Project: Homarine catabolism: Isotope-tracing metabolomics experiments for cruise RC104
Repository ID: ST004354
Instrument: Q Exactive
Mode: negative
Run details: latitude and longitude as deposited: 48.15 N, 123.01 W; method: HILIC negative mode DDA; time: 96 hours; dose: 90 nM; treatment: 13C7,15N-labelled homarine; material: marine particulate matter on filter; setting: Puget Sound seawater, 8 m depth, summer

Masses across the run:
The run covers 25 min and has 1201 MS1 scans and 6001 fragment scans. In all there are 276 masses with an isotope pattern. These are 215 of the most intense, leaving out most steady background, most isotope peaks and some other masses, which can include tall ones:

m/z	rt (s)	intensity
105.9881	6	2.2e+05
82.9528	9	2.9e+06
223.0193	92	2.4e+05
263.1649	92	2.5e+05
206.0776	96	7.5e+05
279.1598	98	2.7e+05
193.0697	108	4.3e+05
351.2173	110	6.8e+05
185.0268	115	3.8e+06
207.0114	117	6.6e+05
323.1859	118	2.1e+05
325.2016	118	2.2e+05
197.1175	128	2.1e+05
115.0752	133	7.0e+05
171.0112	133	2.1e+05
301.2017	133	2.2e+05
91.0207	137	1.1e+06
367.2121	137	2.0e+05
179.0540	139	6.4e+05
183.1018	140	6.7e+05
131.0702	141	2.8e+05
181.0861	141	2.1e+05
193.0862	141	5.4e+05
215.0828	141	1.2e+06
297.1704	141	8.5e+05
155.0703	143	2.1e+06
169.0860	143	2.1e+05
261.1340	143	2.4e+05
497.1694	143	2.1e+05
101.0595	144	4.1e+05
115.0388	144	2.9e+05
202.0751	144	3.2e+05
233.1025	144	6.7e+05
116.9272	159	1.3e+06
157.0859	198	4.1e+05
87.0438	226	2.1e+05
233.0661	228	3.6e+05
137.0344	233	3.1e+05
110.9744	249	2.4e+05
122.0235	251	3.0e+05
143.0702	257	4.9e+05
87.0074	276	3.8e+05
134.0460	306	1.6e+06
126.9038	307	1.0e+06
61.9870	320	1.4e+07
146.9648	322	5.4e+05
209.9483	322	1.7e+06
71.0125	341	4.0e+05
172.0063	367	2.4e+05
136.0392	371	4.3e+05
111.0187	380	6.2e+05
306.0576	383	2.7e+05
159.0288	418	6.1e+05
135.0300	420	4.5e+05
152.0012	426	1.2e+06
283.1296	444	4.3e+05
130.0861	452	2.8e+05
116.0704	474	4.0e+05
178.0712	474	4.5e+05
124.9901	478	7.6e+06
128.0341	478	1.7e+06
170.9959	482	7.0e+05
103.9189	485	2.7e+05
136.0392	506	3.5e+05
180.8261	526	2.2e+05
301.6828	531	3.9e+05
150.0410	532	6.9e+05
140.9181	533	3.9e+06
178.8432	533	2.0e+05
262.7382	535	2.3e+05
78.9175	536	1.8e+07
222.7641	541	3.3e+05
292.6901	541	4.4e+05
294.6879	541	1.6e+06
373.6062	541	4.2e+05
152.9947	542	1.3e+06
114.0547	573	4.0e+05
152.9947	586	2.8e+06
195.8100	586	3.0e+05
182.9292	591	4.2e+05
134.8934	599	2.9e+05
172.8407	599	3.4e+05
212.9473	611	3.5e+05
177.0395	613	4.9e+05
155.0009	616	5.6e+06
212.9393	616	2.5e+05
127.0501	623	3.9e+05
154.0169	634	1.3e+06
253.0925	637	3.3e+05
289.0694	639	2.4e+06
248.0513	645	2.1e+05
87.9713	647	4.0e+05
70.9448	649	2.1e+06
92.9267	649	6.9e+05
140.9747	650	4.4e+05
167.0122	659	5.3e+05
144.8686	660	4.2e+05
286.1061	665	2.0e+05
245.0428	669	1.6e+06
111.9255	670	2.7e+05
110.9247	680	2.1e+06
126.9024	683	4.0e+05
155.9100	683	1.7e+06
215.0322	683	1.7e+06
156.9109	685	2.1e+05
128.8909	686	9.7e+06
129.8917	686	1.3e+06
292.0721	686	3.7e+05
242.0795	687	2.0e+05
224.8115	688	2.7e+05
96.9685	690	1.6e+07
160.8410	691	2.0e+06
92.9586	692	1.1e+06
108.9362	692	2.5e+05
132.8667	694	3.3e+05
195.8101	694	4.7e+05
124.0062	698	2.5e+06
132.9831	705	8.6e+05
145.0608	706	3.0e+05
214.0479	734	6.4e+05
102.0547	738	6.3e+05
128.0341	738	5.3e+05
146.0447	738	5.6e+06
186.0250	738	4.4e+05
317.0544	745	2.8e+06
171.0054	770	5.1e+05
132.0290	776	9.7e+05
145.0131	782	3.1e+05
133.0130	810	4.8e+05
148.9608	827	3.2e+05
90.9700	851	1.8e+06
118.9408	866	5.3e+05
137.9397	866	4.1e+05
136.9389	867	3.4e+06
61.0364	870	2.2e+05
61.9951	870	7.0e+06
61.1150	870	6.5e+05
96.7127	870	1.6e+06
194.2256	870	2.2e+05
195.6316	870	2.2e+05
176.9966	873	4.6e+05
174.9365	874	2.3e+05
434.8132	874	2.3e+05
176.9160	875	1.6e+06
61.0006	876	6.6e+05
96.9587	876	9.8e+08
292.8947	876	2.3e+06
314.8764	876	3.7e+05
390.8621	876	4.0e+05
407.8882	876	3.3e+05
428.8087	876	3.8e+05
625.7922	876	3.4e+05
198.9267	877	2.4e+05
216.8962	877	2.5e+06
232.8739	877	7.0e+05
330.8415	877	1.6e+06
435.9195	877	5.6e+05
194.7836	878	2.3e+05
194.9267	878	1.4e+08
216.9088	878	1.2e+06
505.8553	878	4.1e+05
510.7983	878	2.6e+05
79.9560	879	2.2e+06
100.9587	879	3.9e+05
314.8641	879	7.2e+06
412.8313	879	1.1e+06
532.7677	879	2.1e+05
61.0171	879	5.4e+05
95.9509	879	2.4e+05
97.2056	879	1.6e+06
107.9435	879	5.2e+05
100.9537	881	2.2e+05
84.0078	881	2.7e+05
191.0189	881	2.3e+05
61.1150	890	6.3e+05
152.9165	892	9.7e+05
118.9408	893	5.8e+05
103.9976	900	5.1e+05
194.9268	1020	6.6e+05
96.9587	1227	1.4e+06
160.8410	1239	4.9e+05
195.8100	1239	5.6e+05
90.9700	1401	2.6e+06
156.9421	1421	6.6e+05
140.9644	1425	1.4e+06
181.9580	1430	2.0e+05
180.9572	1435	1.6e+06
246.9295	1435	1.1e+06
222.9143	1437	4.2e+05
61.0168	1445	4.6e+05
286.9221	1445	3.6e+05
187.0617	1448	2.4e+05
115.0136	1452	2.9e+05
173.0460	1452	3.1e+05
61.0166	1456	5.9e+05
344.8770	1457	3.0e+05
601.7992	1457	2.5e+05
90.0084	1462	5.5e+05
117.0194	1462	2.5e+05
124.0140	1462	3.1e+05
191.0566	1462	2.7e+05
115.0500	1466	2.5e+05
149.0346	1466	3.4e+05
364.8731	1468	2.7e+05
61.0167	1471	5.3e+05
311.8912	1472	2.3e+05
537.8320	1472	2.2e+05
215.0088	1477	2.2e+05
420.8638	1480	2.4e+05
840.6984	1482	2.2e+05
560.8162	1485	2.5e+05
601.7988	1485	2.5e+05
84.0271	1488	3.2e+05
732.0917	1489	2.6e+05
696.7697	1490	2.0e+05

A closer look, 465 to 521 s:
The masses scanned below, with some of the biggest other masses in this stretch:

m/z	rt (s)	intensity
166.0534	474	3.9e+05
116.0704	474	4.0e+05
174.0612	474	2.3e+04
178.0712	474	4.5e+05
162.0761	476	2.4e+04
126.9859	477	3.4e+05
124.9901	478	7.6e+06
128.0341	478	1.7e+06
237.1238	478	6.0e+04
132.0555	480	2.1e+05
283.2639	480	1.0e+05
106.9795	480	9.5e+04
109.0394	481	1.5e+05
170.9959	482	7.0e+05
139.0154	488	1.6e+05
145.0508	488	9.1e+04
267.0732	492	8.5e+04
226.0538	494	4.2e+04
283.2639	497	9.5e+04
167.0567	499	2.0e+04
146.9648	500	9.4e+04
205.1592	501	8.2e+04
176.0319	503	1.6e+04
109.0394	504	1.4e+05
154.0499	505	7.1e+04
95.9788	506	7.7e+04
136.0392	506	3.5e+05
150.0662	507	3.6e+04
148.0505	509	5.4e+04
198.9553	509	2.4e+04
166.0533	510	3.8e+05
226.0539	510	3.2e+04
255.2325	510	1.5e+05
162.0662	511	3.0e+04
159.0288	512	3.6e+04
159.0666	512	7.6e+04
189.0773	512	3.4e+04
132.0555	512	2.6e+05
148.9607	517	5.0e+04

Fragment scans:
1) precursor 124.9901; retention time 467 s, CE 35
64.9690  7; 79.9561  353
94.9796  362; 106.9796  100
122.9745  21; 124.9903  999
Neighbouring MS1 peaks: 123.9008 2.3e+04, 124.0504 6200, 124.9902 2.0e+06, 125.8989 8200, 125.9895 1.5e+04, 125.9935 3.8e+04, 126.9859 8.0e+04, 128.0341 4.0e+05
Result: Likely inorganic or metal-containing ion.

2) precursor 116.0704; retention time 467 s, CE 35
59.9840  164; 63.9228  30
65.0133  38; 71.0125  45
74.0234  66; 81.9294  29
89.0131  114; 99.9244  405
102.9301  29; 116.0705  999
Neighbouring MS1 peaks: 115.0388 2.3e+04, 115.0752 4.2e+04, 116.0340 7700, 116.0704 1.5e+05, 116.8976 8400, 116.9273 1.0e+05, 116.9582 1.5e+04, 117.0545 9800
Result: Precursor loses C3H6 to 74.0234, C2H7N to 71.0125.

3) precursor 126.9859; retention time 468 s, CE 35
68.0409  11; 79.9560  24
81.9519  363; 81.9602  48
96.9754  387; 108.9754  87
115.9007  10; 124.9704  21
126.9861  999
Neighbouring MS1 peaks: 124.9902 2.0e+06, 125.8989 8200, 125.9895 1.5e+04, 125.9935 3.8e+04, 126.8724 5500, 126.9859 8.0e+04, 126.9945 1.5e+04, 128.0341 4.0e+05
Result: Likely inorganic or metal-containing ion.

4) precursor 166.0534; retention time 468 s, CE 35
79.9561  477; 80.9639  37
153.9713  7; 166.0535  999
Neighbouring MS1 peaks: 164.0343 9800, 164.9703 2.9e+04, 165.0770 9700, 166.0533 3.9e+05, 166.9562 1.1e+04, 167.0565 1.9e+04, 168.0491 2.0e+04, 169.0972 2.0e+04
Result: Likely inorganic or metal-containing ion. A better scan would help confirm this.

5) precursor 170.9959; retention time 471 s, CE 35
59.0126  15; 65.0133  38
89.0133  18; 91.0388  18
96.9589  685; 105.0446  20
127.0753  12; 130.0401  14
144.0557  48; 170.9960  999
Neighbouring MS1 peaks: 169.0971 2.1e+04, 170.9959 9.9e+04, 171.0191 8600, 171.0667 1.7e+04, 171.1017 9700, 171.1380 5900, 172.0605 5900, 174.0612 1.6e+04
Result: Tentative composition C3H7O6S-. The call may need more than this one scan.

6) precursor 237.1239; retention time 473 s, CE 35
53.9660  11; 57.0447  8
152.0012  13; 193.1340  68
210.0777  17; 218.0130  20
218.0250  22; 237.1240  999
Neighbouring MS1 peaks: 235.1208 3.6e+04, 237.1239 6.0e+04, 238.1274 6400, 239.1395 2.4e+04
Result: Tentative composition C12H17N2O3-. A better scan would help confirm this.

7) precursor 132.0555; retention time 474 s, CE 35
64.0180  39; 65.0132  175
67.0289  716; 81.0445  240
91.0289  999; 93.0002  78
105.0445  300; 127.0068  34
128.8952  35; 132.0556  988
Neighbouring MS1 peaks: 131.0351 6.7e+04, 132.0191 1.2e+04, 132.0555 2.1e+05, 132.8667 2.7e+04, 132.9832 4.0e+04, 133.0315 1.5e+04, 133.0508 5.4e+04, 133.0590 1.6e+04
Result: Tentative composition C7H6N3-. The call may need more than this one scan.

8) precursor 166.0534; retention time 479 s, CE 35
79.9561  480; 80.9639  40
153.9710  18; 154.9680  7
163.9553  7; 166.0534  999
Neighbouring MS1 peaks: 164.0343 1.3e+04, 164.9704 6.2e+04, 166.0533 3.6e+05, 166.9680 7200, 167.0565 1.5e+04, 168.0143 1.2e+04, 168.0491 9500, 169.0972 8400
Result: Likely inorganic or metal-containing ion. A better scan would help confirm this.

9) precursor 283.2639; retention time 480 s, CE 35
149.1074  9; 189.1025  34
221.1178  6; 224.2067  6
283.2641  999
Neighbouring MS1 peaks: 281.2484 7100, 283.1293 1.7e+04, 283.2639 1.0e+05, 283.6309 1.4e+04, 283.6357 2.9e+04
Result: Ion formula C18H35O2-; adduct and structure open. A better scan would help confirm this.

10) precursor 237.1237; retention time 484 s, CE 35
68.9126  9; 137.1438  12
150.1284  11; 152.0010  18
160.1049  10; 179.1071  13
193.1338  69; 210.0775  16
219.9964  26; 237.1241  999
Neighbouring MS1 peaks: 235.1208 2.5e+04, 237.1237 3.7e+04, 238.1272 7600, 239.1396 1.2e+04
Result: Likely inorganic or metal-containing ion. A better scan would help confirm this.

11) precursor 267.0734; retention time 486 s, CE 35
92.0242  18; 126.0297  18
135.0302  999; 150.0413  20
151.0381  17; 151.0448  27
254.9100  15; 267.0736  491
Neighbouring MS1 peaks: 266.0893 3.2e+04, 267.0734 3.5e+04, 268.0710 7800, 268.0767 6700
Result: Likely Inosine, O=c1nc[nH]c2c1ncn2C1OC(CO)C(O)C1O (C10H12N4O5, [M-H]-).
Peaks:
- 135.0302 C4H7O5-
- 267.0736 C10H11N4O5- (precursor)
Candidates for C10H12N4O5 [M-H]-, with the chance of each:
- Inosine, O=c1nc[nH]c2c1ncn2C1OC(CO)C(O)C1O (80%)
- Allopurinol riboside, OCC1OC(n2ncc3c(O)ncnc32)C(O)C1O (5%)
- something else (15%)

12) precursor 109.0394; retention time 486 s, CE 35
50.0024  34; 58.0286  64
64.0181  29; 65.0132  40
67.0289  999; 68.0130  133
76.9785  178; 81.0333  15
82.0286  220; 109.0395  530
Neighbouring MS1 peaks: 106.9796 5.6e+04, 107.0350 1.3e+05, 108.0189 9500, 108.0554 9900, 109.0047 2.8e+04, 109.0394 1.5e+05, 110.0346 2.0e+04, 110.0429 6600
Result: Precursor loses HCN to 82.0286, C2H2O to 67.0289.

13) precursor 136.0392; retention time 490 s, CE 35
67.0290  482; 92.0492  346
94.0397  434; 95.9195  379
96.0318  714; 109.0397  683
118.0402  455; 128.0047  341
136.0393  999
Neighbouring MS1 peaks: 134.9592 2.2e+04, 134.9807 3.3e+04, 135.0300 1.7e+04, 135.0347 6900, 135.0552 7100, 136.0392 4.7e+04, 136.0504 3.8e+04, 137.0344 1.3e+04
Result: Tentative composition C7H6NO2-. A better scan would help confirm this.

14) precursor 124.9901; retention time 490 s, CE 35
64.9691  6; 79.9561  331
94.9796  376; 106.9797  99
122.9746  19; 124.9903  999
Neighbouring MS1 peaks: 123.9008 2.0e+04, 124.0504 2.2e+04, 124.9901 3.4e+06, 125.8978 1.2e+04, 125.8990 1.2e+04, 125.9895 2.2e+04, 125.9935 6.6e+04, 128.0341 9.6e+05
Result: Likely inorganic or metal-containing ion.

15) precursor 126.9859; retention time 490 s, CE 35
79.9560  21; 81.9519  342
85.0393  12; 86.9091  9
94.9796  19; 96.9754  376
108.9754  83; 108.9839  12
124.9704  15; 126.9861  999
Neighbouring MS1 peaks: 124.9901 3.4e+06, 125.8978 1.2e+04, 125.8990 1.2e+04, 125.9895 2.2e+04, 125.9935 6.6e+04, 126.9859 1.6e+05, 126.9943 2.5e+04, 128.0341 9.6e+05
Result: Likely inorganic or metal-containing ion.

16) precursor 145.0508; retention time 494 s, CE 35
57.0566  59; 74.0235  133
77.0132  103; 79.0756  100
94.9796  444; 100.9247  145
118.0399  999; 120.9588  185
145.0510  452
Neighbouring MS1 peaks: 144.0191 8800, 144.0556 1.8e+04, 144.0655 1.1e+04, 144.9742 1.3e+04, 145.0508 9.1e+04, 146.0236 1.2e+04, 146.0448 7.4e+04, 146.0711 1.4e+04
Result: Ion formula C7H5N4-; adduct and structure open. A better scan would help confirm this.

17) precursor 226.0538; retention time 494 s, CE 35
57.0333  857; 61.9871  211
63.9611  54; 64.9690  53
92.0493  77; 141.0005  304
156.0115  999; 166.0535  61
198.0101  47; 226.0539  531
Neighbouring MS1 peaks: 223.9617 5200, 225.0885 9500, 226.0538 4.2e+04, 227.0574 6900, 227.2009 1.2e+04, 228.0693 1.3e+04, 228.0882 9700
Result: Tentative composition C10H12NO3S-. The call may need more than this one scan.

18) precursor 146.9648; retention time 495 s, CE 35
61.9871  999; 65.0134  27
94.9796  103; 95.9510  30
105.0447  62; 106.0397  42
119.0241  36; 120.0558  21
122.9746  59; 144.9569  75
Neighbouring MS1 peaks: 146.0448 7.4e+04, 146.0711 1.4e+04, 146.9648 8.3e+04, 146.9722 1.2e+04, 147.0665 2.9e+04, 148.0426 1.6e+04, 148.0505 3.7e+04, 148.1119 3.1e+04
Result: Likely inorganic or metal-containing ion.

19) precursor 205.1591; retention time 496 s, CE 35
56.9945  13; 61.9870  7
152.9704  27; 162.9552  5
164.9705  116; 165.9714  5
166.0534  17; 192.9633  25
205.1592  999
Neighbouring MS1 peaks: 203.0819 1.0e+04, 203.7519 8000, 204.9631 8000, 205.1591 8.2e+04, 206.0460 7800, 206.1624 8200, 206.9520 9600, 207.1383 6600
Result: Tentative composition C14H21O-. A better scan would help confirm this.

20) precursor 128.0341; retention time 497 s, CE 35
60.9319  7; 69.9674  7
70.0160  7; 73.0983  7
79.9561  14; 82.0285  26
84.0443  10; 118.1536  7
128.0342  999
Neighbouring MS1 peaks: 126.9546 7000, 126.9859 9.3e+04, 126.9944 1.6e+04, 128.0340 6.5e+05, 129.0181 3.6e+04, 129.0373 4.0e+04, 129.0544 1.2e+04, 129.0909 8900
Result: Precursor loses CO2 to 84.0443, CH2O2 to 82.0285.

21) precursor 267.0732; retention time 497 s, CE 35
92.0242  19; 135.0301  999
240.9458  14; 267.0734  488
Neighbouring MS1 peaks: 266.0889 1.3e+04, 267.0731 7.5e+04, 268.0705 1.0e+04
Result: Tentatively Inosine, O=c1nc[nH]c2c1ncn2C1OC(CO)C(O)C1O or a related isomer (C10H12N4O5, [M-H]-).
Peaks:
- 135.0301 C4H7O5-
- 267.0734 C10H11N4O5- (precursor)
Candidates for C10H12N4O5 [M-H]-, with the chance of each:
- Inosine, O=c1nc[nH]c2c1ncn2C1OC(CO)C(O)C1O (41%)
- Allopurinol riboside, OCC1OC(n2ncc3c(O)ncnc32)C(O)C1O (8%)
- something else (51%)

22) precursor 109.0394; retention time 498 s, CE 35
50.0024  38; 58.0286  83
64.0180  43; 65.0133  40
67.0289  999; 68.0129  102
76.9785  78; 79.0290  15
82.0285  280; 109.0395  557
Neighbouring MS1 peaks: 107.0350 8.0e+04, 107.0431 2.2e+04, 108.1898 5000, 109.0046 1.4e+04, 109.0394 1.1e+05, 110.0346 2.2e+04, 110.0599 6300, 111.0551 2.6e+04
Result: Precursor loses HCN to 82.0285, C2H2O to 67.0289.

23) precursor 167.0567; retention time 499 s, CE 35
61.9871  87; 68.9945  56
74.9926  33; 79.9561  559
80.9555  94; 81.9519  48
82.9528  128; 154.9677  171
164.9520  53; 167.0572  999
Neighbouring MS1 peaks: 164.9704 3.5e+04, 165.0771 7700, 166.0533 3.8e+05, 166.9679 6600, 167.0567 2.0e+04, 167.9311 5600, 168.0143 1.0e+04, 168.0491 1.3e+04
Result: Likely inorganic or metal-containing ion.

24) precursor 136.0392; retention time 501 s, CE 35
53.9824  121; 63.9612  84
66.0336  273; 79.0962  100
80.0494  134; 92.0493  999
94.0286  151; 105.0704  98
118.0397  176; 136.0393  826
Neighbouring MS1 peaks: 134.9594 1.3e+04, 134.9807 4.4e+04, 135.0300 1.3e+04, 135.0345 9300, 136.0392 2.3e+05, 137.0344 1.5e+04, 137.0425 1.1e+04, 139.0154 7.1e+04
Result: Precursor loses C2H2O to 94.0286, CO2 to 92.0493.

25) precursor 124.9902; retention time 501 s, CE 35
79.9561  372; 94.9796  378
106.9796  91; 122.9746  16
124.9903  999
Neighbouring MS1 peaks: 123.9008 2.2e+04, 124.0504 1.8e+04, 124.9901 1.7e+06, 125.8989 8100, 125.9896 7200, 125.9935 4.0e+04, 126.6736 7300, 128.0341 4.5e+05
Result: Likely inorganic or metal-containing ion.

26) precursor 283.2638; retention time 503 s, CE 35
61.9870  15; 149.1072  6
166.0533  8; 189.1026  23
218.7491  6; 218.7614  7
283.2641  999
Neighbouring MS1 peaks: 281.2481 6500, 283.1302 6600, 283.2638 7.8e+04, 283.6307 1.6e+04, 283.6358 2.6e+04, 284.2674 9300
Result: Ion formula C18H35O2-; adduct and structure open.

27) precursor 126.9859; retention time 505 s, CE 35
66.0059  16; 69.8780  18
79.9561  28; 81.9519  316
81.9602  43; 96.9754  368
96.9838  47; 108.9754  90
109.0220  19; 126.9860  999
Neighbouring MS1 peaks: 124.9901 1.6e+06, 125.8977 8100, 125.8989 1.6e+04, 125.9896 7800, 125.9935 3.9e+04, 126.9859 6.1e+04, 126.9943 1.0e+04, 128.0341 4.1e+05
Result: Likely inorganic or metal-containing ion.

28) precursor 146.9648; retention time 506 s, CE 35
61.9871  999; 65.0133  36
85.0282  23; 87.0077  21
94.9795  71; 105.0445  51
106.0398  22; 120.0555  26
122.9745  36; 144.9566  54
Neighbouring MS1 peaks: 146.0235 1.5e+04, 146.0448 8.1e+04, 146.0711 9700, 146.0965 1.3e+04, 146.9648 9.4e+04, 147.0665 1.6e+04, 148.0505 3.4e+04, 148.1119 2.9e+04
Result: Likely inorganic or metal-containing ion. A better scan would help confirm this.

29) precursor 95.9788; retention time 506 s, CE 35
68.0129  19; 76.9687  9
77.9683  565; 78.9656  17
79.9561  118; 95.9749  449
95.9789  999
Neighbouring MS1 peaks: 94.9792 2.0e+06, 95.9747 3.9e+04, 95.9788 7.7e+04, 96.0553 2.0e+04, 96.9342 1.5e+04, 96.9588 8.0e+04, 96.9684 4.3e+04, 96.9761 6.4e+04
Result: Likely inorganic or metal-containing ion.

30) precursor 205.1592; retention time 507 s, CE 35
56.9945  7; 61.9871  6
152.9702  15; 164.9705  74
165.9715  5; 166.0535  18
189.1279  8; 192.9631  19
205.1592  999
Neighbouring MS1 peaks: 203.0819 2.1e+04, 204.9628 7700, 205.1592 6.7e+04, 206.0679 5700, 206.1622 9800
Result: Tentative composition C14H21O-. A better scan would help confirm this.

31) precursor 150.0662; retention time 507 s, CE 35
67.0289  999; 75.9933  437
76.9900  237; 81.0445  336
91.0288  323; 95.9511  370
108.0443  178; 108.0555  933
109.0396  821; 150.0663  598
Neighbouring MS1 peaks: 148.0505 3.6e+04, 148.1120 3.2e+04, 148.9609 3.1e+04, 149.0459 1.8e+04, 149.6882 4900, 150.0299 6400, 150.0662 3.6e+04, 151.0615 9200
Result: Tentative composition C7H8N3O-. A better scan would help confirm this.

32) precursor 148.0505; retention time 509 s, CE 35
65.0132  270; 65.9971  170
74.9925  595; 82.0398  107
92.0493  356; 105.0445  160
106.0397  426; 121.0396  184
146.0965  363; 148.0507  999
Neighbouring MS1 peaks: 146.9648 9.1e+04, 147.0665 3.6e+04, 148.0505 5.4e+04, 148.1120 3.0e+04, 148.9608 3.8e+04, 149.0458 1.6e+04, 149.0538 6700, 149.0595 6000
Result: Precursor loses HCN to 121.0396, C2H2O to 106.0397, HNCO to 105.0445.

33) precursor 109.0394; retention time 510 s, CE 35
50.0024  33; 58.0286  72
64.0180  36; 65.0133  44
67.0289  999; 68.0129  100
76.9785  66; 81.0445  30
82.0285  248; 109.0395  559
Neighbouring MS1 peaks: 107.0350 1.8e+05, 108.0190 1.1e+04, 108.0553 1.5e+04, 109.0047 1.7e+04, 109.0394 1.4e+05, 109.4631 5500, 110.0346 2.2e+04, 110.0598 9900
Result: Precursor loses HCN to 82.0285, C2H2O to 67.0289.

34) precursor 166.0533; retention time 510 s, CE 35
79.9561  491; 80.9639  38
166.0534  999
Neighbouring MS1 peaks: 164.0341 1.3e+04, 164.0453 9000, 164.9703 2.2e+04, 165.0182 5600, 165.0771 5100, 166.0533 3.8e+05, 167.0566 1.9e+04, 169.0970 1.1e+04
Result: Likely inorganic or metal-containing ion. A better scan would help confirm this.

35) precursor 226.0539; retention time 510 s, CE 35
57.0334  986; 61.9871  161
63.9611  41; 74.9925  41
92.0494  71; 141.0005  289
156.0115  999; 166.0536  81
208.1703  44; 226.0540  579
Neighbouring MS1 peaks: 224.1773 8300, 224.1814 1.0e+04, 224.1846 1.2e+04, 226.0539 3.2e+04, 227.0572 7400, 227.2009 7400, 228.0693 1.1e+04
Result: Tentative composition C10H12NO3S-. The call may need more than this one scan.

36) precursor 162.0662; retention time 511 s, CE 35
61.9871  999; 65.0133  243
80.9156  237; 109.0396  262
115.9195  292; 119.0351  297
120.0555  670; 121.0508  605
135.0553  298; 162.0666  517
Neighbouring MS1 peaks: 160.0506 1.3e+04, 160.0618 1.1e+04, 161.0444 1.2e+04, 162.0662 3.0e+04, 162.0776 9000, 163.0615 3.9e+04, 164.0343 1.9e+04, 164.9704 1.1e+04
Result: Precursor loses HCN to 135.0553, C2H2O to 120.0555.

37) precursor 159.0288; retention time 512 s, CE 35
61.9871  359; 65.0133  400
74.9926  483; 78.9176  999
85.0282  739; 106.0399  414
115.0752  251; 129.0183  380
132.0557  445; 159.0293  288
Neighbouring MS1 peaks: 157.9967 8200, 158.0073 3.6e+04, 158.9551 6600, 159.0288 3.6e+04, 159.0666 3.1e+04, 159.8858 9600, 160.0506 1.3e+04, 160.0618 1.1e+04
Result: Tentative composition C6H7O5-. The call may need more than this one scan. Much of the strong signal is not assigned to this ion. The spectrum may be mixed.

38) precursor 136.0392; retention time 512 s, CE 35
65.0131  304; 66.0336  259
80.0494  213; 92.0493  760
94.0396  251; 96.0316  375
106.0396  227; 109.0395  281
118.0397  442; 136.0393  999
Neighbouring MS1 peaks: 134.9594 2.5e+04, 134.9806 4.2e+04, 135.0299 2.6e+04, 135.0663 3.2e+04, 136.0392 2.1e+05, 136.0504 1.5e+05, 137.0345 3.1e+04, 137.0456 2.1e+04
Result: Tentative composition C7H6NO2-. A better scan would help confirm this.

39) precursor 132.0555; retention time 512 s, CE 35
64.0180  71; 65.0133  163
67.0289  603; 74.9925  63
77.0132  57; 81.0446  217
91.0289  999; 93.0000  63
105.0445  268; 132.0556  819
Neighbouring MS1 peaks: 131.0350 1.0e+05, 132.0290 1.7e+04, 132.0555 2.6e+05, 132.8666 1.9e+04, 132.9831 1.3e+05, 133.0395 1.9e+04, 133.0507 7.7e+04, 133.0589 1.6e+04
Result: Tentative composition C7H6N3-. The call may need more than this one scan.

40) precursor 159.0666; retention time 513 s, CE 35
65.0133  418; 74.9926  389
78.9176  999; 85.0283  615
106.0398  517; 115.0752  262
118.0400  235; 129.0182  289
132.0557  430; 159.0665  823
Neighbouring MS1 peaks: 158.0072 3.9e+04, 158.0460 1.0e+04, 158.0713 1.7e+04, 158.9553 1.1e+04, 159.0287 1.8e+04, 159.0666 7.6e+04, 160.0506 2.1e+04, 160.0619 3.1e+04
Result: Tentative composition C8H7N4-. A better scan would help confirm this.

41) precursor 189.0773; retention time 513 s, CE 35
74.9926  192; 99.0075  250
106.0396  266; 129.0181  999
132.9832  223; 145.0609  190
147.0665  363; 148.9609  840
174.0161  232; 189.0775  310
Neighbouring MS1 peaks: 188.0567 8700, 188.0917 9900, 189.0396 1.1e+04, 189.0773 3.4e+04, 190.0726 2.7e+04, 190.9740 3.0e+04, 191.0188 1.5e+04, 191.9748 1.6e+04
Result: Precursor loses C2H2O to 147.0665.

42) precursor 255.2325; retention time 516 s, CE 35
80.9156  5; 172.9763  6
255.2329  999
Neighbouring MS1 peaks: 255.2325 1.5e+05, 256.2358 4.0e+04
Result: Tentative composition C16H31O2-. A better scan would help confirm this.

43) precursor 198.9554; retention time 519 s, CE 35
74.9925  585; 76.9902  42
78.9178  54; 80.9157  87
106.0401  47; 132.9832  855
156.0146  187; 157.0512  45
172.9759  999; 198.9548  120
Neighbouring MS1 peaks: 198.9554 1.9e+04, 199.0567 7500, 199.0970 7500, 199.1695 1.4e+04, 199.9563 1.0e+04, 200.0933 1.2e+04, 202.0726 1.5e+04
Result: Likely inorganic or metal-containing ion. The spectrum may be mixed.

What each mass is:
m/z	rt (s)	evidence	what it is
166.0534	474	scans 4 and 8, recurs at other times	probably an inorganic or metal-containing ion (perhaps background, or a peak's tail)
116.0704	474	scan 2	not assigned
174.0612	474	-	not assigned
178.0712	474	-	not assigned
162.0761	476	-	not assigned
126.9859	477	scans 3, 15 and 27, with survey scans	probably an isotope peak of 124.9901
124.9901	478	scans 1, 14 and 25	probably an inorganic or metal-containing ion
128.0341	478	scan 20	not assigned
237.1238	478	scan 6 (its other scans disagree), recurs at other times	tentatively C12H17N2O3- (perhaps background, or a peak's tail)
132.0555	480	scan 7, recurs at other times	tentatively C7H6N3- (perhaps background, or a peak's tail)
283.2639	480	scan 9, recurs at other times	probably C18H35O2- (perhaps background, or a peak's tail)
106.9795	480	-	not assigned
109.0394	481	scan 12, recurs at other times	not assigned (perhaps background, or a peak's tail)
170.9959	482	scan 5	tentatively C3H7O6S-
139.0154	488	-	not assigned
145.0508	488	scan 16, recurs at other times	probably C7H5N4- (perhaps background, or a peak's tail)
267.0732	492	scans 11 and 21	likely Inosine, C10H12N4O5 [M-H]-
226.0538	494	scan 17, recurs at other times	tentatively C10H12NO3S- (perhaps background, or a peak's tail)
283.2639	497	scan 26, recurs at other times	probably C18H35O2- (perhaps background, or a peak's tail)
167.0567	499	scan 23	probably an inorganic or metal-containing ion
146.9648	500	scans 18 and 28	probably an inorganic or metal-containing ion
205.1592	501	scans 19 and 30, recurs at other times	tentatively C14H21O- (perhaps background, or a peak's tail)
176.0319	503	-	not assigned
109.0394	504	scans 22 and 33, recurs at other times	not assigned (perhaps background, or a peak's tail)
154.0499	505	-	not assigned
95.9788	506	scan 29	probably an inorganic or metal-containing ion
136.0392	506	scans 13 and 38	tentatively C7H6NO2-
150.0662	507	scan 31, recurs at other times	tentatively C7H8N3O- (perhaps background, or a peak's tail)
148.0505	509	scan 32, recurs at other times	not assigned (perhaps background, or a peak's tail)
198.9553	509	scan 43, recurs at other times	probably an inorganic or metal-containing ion (perhaps background, or a peak's tail)
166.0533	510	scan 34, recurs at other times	probably an inorganic or metal-containing ion (perhaps background, or a peak's tail)
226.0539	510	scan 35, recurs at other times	tentatively C10H12NO3S- (perhaps background, or a peak's tail)
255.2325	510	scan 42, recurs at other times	tentatively C16H31O2- (perhaps background, or a peak's tail)
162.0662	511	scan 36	not assigned
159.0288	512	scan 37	tentatively C6H7O5- (the spectrum may be mixed)
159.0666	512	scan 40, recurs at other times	tentatively C8H7N4- (perhaps background, or a peak's tail)
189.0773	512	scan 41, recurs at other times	not assigned (perhaps background, or a peak's tail)
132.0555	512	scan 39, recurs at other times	tentatively C7H6N3- (perhaps background, or a peak's tail)
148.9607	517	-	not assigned